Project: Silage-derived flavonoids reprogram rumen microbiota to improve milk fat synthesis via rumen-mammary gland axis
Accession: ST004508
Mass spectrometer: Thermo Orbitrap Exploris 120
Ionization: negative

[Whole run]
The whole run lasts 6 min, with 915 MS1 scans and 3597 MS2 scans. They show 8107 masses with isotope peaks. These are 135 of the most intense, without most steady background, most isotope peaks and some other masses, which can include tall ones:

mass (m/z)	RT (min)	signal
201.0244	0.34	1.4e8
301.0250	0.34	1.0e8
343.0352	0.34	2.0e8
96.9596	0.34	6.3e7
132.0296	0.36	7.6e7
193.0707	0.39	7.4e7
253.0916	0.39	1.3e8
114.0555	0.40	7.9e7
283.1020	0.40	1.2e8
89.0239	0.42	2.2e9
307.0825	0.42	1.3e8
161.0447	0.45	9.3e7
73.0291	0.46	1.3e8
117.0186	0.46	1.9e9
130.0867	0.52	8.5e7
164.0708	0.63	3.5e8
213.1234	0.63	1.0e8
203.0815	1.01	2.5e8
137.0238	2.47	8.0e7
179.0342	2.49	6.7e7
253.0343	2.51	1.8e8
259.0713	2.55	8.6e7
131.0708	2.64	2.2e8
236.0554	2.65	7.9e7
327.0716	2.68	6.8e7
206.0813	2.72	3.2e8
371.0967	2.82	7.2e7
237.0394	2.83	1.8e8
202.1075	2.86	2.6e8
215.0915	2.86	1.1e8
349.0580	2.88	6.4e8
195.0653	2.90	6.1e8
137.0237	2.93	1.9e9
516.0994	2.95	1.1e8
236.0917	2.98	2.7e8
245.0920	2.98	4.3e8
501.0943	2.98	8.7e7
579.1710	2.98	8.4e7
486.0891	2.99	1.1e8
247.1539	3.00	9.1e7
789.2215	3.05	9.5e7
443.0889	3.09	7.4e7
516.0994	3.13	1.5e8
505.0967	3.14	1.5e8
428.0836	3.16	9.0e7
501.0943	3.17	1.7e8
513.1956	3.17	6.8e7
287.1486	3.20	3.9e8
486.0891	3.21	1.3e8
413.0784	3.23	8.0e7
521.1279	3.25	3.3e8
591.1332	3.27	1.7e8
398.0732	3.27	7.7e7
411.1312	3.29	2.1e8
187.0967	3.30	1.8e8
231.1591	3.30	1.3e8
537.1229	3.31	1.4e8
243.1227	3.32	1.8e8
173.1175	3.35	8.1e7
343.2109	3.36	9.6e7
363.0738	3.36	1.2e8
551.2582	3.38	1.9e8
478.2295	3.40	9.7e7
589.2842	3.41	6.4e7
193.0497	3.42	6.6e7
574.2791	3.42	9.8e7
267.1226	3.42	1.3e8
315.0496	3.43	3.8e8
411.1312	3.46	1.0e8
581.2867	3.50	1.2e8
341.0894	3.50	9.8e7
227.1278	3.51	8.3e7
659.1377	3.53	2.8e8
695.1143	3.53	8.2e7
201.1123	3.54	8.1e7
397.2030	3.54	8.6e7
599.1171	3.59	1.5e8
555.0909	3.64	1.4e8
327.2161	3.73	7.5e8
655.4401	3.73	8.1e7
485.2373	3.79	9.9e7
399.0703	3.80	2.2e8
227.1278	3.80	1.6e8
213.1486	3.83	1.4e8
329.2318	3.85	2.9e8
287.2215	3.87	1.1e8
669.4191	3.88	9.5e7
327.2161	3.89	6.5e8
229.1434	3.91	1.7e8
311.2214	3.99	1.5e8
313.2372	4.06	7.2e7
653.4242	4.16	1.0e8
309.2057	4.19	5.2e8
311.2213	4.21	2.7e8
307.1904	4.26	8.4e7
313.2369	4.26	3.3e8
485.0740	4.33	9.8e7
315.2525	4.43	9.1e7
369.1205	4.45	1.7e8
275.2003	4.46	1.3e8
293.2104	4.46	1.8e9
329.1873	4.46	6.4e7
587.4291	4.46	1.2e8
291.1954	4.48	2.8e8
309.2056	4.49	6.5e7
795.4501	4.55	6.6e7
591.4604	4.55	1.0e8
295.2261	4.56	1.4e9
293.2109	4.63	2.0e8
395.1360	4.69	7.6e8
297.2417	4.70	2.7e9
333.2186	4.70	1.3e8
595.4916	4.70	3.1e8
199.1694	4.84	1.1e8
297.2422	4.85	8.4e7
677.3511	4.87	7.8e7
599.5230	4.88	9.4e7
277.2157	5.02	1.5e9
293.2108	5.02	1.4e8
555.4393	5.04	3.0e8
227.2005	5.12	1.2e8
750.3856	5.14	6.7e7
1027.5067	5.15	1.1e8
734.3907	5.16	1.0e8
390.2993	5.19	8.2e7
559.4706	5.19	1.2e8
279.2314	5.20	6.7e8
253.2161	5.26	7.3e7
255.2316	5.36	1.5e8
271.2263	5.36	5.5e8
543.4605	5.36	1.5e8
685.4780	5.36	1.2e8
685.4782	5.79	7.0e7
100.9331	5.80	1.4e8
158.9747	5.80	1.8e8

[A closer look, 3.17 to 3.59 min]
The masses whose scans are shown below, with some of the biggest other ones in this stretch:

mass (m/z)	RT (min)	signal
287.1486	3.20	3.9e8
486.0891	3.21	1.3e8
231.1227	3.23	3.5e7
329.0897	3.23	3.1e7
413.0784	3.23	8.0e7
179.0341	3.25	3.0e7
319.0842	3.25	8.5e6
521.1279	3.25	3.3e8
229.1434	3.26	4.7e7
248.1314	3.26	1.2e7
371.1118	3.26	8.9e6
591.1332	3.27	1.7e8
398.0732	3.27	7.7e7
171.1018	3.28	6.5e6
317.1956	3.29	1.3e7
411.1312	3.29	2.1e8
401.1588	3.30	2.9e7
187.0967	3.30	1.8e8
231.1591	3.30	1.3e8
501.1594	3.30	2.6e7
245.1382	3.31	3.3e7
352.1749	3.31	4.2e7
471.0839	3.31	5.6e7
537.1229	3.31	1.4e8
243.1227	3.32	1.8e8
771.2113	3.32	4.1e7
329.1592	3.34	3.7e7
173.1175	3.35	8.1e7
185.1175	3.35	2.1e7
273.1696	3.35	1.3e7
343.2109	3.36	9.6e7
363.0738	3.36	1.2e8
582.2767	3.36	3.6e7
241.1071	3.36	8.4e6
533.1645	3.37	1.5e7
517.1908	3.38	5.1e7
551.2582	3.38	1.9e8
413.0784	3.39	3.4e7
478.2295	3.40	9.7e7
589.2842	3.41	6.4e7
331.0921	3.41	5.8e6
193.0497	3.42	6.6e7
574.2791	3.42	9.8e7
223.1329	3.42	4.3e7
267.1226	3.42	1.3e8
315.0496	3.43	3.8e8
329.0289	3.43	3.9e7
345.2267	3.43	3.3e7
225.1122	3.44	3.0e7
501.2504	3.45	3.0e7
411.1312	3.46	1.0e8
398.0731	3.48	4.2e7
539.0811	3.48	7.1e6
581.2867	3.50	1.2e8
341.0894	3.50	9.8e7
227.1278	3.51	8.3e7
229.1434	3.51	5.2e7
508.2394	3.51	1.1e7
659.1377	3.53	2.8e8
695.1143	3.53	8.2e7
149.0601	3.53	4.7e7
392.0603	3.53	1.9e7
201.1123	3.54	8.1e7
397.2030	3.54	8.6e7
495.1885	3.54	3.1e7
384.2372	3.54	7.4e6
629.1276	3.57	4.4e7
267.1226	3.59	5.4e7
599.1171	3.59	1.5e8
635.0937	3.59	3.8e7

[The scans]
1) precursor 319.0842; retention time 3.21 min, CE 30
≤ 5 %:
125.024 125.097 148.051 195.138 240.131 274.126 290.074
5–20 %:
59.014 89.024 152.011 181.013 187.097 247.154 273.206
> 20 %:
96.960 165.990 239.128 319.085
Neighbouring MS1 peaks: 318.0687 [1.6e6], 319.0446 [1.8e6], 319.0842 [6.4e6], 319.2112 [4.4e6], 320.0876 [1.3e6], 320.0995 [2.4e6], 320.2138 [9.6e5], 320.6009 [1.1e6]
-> Peaks explained: 239.128 C13H19O4-, 181.013 C8H5O5-, 96.960 HO4S-, 59.014 C2H3O2-. Likely formula C13H20O7S ([M-H]-, ion C13H19O7S-).

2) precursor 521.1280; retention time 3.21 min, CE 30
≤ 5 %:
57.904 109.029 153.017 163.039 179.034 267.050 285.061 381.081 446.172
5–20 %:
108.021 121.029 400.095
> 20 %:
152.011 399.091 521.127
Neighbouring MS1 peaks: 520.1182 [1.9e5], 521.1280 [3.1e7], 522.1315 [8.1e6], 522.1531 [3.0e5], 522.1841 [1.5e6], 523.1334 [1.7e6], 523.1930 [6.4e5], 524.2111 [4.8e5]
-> Assigned ions: 399.091 C17H19O11-, 121.029 C7H5O2-, 109.029 C6H5O2-. The ion is C24H25O13-.

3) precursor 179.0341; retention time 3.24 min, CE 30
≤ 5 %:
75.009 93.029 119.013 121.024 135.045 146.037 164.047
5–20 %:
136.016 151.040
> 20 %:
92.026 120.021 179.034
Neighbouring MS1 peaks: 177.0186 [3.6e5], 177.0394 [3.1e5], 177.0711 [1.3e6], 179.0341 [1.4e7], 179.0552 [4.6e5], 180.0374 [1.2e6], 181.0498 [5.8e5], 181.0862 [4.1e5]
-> Likely formula C9H8O4 ([M-H]-, ion C9H7O4-).
Possible structures for C9H8O4 [M-H]- (probability):
0.12 4-Hydroxyphenylpyruvate, O=C(O)C(=O)Cc1ccc(O)cc1
0.11 methyl 2-(4-hydroxyphenyl)-2-oxoacetate, COC(=O)C(=O)c1ccc(O)cc1
0.05 methyl 4-hydroxy-3-oxocyclohepta-1,4,6-triene-1-carboxylate, COC(=O)c1cccc(O)c(=O)c1
0.04 methyl 3-formyl-4-hydroxybenzoate, COC(=O)c1ccc(O)c(C=O)c1
0.68 something else

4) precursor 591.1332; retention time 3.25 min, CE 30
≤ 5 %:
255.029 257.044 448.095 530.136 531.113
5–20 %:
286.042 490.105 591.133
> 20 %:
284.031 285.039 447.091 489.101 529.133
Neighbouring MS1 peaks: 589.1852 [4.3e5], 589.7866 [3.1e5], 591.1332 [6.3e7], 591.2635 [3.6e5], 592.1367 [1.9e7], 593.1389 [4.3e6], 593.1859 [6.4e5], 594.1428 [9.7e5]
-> Fragments: 489.101 C23H21O12-, 447.091 C21H19O11-, 285.039 C15H9O6-. Level 2: C27H28O15 | [M-H]- | CC(O)(CC(=O)O)CC(=O)OCC1OC(Oc2c(-c3ccc(O)cc3)oc3cc(O)cc(O)c3c2=O)C(O)C(O)C1O Regioisomers cannot be ruled out by MS2.

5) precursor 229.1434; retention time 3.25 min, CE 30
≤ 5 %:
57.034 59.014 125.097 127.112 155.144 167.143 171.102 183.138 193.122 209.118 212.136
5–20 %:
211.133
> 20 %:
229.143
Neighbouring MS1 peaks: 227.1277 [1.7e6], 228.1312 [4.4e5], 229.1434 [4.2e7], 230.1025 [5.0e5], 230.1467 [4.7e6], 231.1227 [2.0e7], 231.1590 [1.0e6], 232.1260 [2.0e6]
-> Fragments: 211.133 C12H19O3-, 171.102 C9H15O3-, 167.143 C11H19O-, 127.112 C8H15O-. The ion is C12H21O4-.

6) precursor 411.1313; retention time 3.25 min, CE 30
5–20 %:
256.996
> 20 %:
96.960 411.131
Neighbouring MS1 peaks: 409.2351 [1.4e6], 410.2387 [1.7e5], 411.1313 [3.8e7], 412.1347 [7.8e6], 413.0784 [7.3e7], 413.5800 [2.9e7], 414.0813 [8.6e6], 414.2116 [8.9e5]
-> Peaks explained: 256.996 C6H9O9S-, 96.960 HO4S-. Likely formula C16H28O10S ([M-H]-, ion C16H27O10S-).

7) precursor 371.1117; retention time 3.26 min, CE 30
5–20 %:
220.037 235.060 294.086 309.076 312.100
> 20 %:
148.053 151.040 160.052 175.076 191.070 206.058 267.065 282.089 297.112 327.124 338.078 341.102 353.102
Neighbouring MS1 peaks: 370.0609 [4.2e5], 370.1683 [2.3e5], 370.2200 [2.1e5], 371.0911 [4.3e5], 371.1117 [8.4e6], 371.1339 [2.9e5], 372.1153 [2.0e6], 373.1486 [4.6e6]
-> Fragment formulas: 353.102 C20H17O6-, 341.102 C19H17O6-, 297.112 C18H17O4-, 267.065 C16H11O4-, 191.070 C11H11O3-, 175.076 C11H11O2-. Likely formula C20H20O7 ([M-H]-, ion C20H19O7-).
Possible structures for C20H20O7 [M-H]- (probability):
0.15 COc1cc(C=C2C(=O)OC(c3ccc(O)c(OC)c3)C2CO)ccc1O
0.09 COc1cc(C2OC(=O)C3C(c4ccc(O)c(OC)c4)OCC23)ccc1O
0.76 something else

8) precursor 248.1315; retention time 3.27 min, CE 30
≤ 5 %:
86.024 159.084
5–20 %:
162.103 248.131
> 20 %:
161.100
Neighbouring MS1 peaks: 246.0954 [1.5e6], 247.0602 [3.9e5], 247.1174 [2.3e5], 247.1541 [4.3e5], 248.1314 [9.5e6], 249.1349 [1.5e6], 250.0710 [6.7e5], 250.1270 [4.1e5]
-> Likely formula C11H23NO3S ([M-H]-, ion C11H22NO3S-). Class: Carboxylic acids and derivatives.
Possible structures for C11H23NO3S [M-H]- (probability):
0.48 2-amino-3-(8-hydroxyoctylsulfanyl)propanoic acid, NC(CSCCCCCCCCO)C(=O)O
0.03 CCCCCCC(O)CSCC(N)C(=O)O (in silico)
0.49 something else

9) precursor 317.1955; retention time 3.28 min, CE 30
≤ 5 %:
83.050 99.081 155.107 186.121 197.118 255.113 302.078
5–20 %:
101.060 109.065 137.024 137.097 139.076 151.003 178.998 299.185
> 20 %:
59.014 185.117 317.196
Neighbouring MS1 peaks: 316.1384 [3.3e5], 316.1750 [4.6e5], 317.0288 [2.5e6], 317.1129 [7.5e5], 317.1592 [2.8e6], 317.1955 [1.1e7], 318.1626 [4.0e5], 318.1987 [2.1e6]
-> Assigned product ions: 185.117 C10H17O3-, 101.060 C5H9O2-, 59.014 C2H3O2-. Likely formula C16H30O6 ([M-H]-, ion C16H29O6-).

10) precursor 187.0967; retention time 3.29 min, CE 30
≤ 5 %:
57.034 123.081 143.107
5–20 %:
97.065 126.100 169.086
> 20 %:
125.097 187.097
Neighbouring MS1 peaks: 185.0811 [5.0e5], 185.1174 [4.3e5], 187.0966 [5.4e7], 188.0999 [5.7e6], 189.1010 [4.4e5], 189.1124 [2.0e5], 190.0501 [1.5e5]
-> The precursor loses H2O (water) to 169.086. Azelaic acid, C9H16O4, [M-H]-, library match (level 2). SMILES O=C(O)CCCCCCCC(=O)O

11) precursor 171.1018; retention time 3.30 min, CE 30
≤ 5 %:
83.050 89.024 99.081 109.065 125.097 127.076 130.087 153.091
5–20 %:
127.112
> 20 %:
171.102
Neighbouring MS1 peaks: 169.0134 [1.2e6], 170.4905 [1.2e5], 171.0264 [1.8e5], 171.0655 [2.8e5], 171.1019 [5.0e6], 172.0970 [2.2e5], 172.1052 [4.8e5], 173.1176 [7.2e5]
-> Comes out with scan 5, whose fragments include this mass, so it may be a piece formed before the scan. Without that clue: The ion is C9H15O3-.

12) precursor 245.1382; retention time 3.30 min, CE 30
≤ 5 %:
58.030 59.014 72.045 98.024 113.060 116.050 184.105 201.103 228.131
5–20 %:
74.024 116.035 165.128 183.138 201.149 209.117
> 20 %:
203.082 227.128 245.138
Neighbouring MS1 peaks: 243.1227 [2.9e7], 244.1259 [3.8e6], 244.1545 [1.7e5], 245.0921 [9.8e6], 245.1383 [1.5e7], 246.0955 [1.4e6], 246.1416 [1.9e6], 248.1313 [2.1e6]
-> Assigned ions: 227.128 C12H19O4-, 209.117 C12H17O3-, 183.138 C11H19O2-, 165.128 C11H17O-. The ion is C12H21O5-.

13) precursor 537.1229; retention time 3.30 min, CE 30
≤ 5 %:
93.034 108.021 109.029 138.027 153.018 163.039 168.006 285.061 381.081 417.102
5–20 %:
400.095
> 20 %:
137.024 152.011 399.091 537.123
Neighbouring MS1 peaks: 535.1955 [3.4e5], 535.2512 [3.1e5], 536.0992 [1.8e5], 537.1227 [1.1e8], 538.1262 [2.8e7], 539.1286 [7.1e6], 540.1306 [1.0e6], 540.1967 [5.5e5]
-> Fragments: 399.091 C17H19O11-, 137.024 C7H5O3-. The ion is C24H25O14-.

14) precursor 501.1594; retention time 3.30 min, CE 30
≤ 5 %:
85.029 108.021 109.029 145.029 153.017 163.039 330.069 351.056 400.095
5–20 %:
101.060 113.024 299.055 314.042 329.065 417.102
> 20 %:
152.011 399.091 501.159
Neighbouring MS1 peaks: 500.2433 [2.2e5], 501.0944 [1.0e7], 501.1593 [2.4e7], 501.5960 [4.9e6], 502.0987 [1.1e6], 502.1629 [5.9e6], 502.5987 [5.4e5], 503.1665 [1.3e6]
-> Likely formula C22H30O13 ([M-H]-, ion C22H29O13-). Class: Organooxygen compounds.
Possible structures for C22H30O13 [M-H]- (probability):
0.08 CCC(C)C(=O)OCC1(O)COC(OC2C(Oc3ccc(O)c(C(=O)O)c3)OCC(O)C2O)C1O (in silico)
0.04 CC(C)CC(=O)OCC1(O)COC(OC2C(Oc3ccc(O)c(C(=O)O)c3)OCC(O)C2O)C1O (in silico)
0.88 something else

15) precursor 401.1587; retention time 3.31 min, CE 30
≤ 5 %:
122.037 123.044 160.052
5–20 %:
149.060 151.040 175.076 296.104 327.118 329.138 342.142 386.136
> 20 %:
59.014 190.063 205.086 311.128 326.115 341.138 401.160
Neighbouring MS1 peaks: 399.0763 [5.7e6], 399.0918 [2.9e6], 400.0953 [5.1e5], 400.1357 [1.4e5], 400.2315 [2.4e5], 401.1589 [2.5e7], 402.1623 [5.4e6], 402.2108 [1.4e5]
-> The ion is C22H25O7-.

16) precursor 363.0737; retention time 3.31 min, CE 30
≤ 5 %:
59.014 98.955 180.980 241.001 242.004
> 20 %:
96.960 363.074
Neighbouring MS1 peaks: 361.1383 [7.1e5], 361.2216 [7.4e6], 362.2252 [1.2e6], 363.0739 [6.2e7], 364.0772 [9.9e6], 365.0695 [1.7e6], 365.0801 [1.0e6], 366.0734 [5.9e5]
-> Assigned ions: 241.001 C6H9O8S-, 96.960 HO4S-. Likely formula C14H20O9S ([M-H]-, ion C14H19O9S-).

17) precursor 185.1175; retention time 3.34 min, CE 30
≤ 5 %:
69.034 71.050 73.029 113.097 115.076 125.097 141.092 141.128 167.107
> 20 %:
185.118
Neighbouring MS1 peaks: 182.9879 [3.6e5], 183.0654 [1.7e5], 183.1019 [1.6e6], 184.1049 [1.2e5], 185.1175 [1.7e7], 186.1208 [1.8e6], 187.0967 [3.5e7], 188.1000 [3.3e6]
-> Fragments: 125.097 C8H13O-, 115.076 C6H11O2-, 113.097 C7H13O-. The ion is C10H17O3-.

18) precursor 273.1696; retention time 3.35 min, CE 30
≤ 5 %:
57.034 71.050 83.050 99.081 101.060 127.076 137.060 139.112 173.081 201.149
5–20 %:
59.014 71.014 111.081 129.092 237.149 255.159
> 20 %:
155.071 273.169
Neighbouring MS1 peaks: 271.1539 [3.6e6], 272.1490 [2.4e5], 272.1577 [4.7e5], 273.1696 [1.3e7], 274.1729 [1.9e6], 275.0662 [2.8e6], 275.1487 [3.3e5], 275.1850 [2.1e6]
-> Peaks explained: 155.071 C8H11O3-, 59.014 C2H3O2-. The ion is C14H25O5-. Class: Fatty Acyls.

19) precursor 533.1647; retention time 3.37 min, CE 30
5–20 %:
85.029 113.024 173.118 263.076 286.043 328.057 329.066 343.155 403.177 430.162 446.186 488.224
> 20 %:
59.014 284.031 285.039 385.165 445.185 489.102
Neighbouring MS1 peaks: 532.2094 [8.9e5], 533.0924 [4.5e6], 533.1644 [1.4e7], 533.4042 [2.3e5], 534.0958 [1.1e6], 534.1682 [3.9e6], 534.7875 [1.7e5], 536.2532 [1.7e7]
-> Fragments: 445.185 C24H29O8-, 59.014 C2H3O2-. Formula only (level 4): C26H30O12, [M-H]-.

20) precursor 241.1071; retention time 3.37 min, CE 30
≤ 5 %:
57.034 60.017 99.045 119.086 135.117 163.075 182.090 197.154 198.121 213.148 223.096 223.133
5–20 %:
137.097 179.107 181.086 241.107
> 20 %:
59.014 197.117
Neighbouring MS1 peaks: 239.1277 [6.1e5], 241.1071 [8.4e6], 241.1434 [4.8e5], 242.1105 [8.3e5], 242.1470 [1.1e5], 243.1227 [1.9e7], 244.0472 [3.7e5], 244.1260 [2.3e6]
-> The ion is C12H17O5-.

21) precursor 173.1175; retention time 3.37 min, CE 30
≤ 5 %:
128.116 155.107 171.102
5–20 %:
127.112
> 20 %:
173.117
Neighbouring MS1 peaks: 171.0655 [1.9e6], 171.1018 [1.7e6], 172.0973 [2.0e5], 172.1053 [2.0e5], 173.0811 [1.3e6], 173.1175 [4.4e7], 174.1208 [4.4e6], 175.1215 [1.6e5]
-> Peaks explained: 155.107 C9H15O2-, 127.112 C8H15O-. The ion is C9H17O3-.

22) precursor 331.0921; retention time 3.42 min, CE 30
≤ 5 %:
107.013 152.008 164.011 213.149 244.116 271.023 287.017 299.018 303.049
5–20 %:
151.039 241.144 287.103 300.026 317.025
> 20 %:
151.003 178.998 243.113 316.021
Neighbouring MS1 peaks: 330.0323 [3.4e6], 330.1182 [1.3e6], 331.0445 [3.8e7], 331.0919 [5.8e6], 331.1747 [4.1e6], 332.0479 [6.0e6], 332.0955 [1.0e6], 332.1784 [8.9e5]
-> Small ions: 151.039 C8H7O3-. No confident formula. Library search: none. The spectrum may be mixed.

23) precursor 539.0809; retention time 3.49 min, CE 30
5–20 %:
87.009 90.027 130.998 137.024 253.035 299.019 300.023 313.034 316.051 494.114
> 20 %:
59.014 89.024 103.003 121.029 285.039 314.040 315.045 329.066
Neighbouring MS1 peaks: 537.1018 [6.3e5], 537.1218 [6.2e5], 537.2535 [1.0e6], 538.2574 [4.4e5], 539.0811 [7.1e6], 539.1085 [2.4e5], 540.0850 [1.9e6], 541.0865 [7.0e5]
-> Small ions: 103.003 C3H3O4-, 89.024 C3H5O3-, 87.009 C3H3O3-, 59.014 C2H3O2-. Ranked ion formulas (unconfirmed): C18H25N2O13P2-, score 0.14. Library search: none.

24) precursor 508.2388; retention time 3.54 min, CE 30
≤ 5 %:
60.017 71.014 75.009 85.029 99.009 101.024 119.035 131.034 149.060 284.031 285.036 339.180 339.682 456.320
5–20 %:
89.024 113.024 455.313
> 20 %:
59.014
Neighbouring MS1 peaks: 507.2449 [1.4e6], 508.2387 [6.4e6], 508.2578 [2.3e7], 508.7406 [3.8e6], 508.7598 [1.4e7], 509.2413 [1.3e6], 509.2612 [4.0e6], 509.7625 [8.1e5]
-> Likely multiply charged ion. This ion alone may not settle the call. The spectrum may be mixed.

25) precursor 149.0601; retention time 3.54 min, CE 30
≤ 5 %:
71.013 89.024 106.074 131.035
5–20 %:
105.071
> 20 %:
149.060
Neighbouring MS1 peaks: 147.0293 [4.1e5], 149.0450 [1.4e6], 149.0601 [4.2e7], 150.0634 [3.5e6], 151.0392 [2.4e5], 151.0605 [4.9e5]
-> Likely formula C9H10O2 ([M-H]-, ion C9H9O2-).
Possible structures for C9H10O2 [M-H]- (probability):
0.22 Hydrocinnamic acid, O=C(O)CCc1ccccc1
0.10 2,4-dimethylbenzoic acid, Cc1ccc(C(=O)O)c(C)c1
0.09 3,4-Dimethylbenzoic acid, Cc1ccc(C(=O)O)cc1C
0.08 2,3-dimethylbenzoic acid, Cc1cccc(C(=O)O)c1C
0.06 3,5-dimethylbenzoic acid, Cc1cc(C)cc(C(=O)O)c1
0.45 something else

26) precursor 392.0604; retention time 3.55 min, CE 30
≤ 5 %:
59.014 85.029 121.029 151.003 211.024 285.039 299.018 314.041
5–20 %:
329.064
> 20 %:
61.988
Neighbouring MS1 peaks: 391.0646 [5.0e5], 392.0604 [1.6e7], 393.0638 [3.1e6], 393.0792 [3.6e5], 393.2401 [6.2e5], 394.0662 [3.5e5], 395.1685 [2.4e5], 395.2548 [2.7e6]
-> Ranked ion formulas (unconfirmed): C17H14NO10-, score 0.84. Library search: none.

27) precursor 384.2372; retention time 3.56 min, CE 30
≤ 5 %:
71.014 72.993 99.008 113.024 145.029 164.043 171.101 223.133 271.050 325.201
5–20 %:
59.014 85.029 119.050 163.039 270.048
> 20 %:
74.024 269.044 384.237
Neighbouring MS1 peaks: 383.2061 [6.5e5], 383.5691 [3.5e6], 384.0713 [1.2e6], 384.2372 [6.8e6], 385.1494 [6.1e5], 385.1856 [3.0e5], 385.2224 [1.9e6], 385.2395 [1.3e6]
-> Assigned product ions: 163.039 C9H7O3-, 85.029 C4H5O2-, 74.024 C2H4NO2-, 59.014 C2H3O2-. The ion is C20H34NO6-.

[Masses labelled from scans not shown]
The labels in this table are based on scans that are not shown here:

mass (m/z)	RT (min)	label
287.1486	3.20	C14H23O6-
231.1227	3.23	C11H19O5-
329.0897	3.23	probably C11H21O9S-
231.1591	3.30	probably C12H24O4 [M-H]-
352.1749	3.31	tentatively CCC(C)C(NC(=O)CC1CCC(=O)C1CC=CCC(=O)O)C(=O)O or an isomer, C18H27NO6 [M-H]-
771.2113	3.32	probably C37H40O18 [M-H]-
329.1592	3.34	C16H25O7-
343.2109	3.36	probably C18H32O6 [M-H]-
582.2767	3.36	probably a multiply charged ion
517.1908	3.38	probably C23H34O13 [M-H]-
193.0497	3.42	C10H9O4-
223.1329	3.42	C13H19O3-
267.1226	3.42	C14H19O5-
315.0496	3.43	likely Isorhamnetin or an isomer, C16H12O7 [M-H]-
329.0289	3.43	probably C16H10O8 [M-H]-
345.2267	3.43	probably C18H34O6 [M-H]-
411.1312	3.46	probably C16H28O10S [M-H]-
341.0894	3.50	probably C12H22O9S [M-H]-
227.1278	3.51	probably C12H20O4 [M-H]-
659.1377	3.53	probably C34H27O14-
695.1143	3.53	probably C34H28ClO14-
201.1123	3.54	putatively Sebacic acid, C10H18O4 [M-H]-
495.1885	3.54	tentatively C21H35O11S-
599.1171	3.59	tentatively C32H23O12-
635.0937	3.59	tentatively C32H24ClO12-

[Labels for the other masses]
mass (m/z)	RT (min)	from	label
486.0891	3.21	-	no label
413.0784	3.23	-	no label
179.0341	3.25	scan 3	probably C9H8O4 [M-H]-
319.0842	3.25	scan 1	probably C13H20O7S [M-H]-
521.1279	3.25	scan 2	C24H25O13-
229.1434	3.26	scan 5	C12H21O4-
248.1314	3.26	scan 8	probably C11H23NO3S [M-H]-
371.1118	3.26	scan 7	probably C20H20O7 [M-H]-
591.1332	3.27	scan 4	putatively CC(O)(CC(=O)O)CC(=O)OCC1OC(Oc2c(-c3ccc(O)cc3)oc3cc(O)cc(O)c3c2=O)C(O)C(O)C1O or an isomer, C27H28O15 [M-H]-
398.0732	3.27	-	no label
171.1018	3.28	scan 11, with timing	C9H15O3-, probably an in-source fragment of the molecule that gives 229.1434 (C12H21O4-)
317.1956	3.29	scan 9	probably C16H30O6 [M-H]-
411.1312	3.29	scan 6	probably C16H28O10S [M-H]-
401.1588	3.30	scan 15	C22H25O7-
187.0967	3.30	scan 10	putatively Azelaic acid, C9H16O4 [M-H]-
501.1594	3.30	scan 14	probably C22H30O13 [M-H]-
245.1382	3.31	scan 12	C12H21O5-
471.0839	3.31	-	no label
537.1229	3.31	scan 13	C24H25O14-
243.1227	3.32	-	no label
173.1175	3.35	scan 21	C9H17O3-
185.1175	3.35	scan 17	C10H17O3-
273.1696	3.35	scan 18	C14H25O5-
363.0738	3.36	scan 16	probably C14H20O9S [M-H]-
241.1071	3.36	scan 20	C12H17O5-
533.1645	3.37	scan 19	probably C26H30O12 [M-H]-
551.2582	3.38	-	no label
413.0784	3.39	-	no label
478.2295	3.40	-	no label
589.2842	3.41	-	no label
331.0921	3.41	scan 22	no label
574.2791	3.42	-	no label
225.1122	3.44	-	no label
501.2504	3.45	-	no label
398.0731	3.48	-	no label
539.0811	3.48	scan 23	no label
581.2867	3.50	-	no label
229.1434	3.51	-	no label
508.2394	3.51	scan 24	probably a multiply charged ion
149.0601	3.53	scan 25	probably C9H10O2 [M-H]-
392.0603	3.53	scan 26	no label
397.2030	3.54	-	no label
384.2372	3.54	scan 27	C20H34NO6-
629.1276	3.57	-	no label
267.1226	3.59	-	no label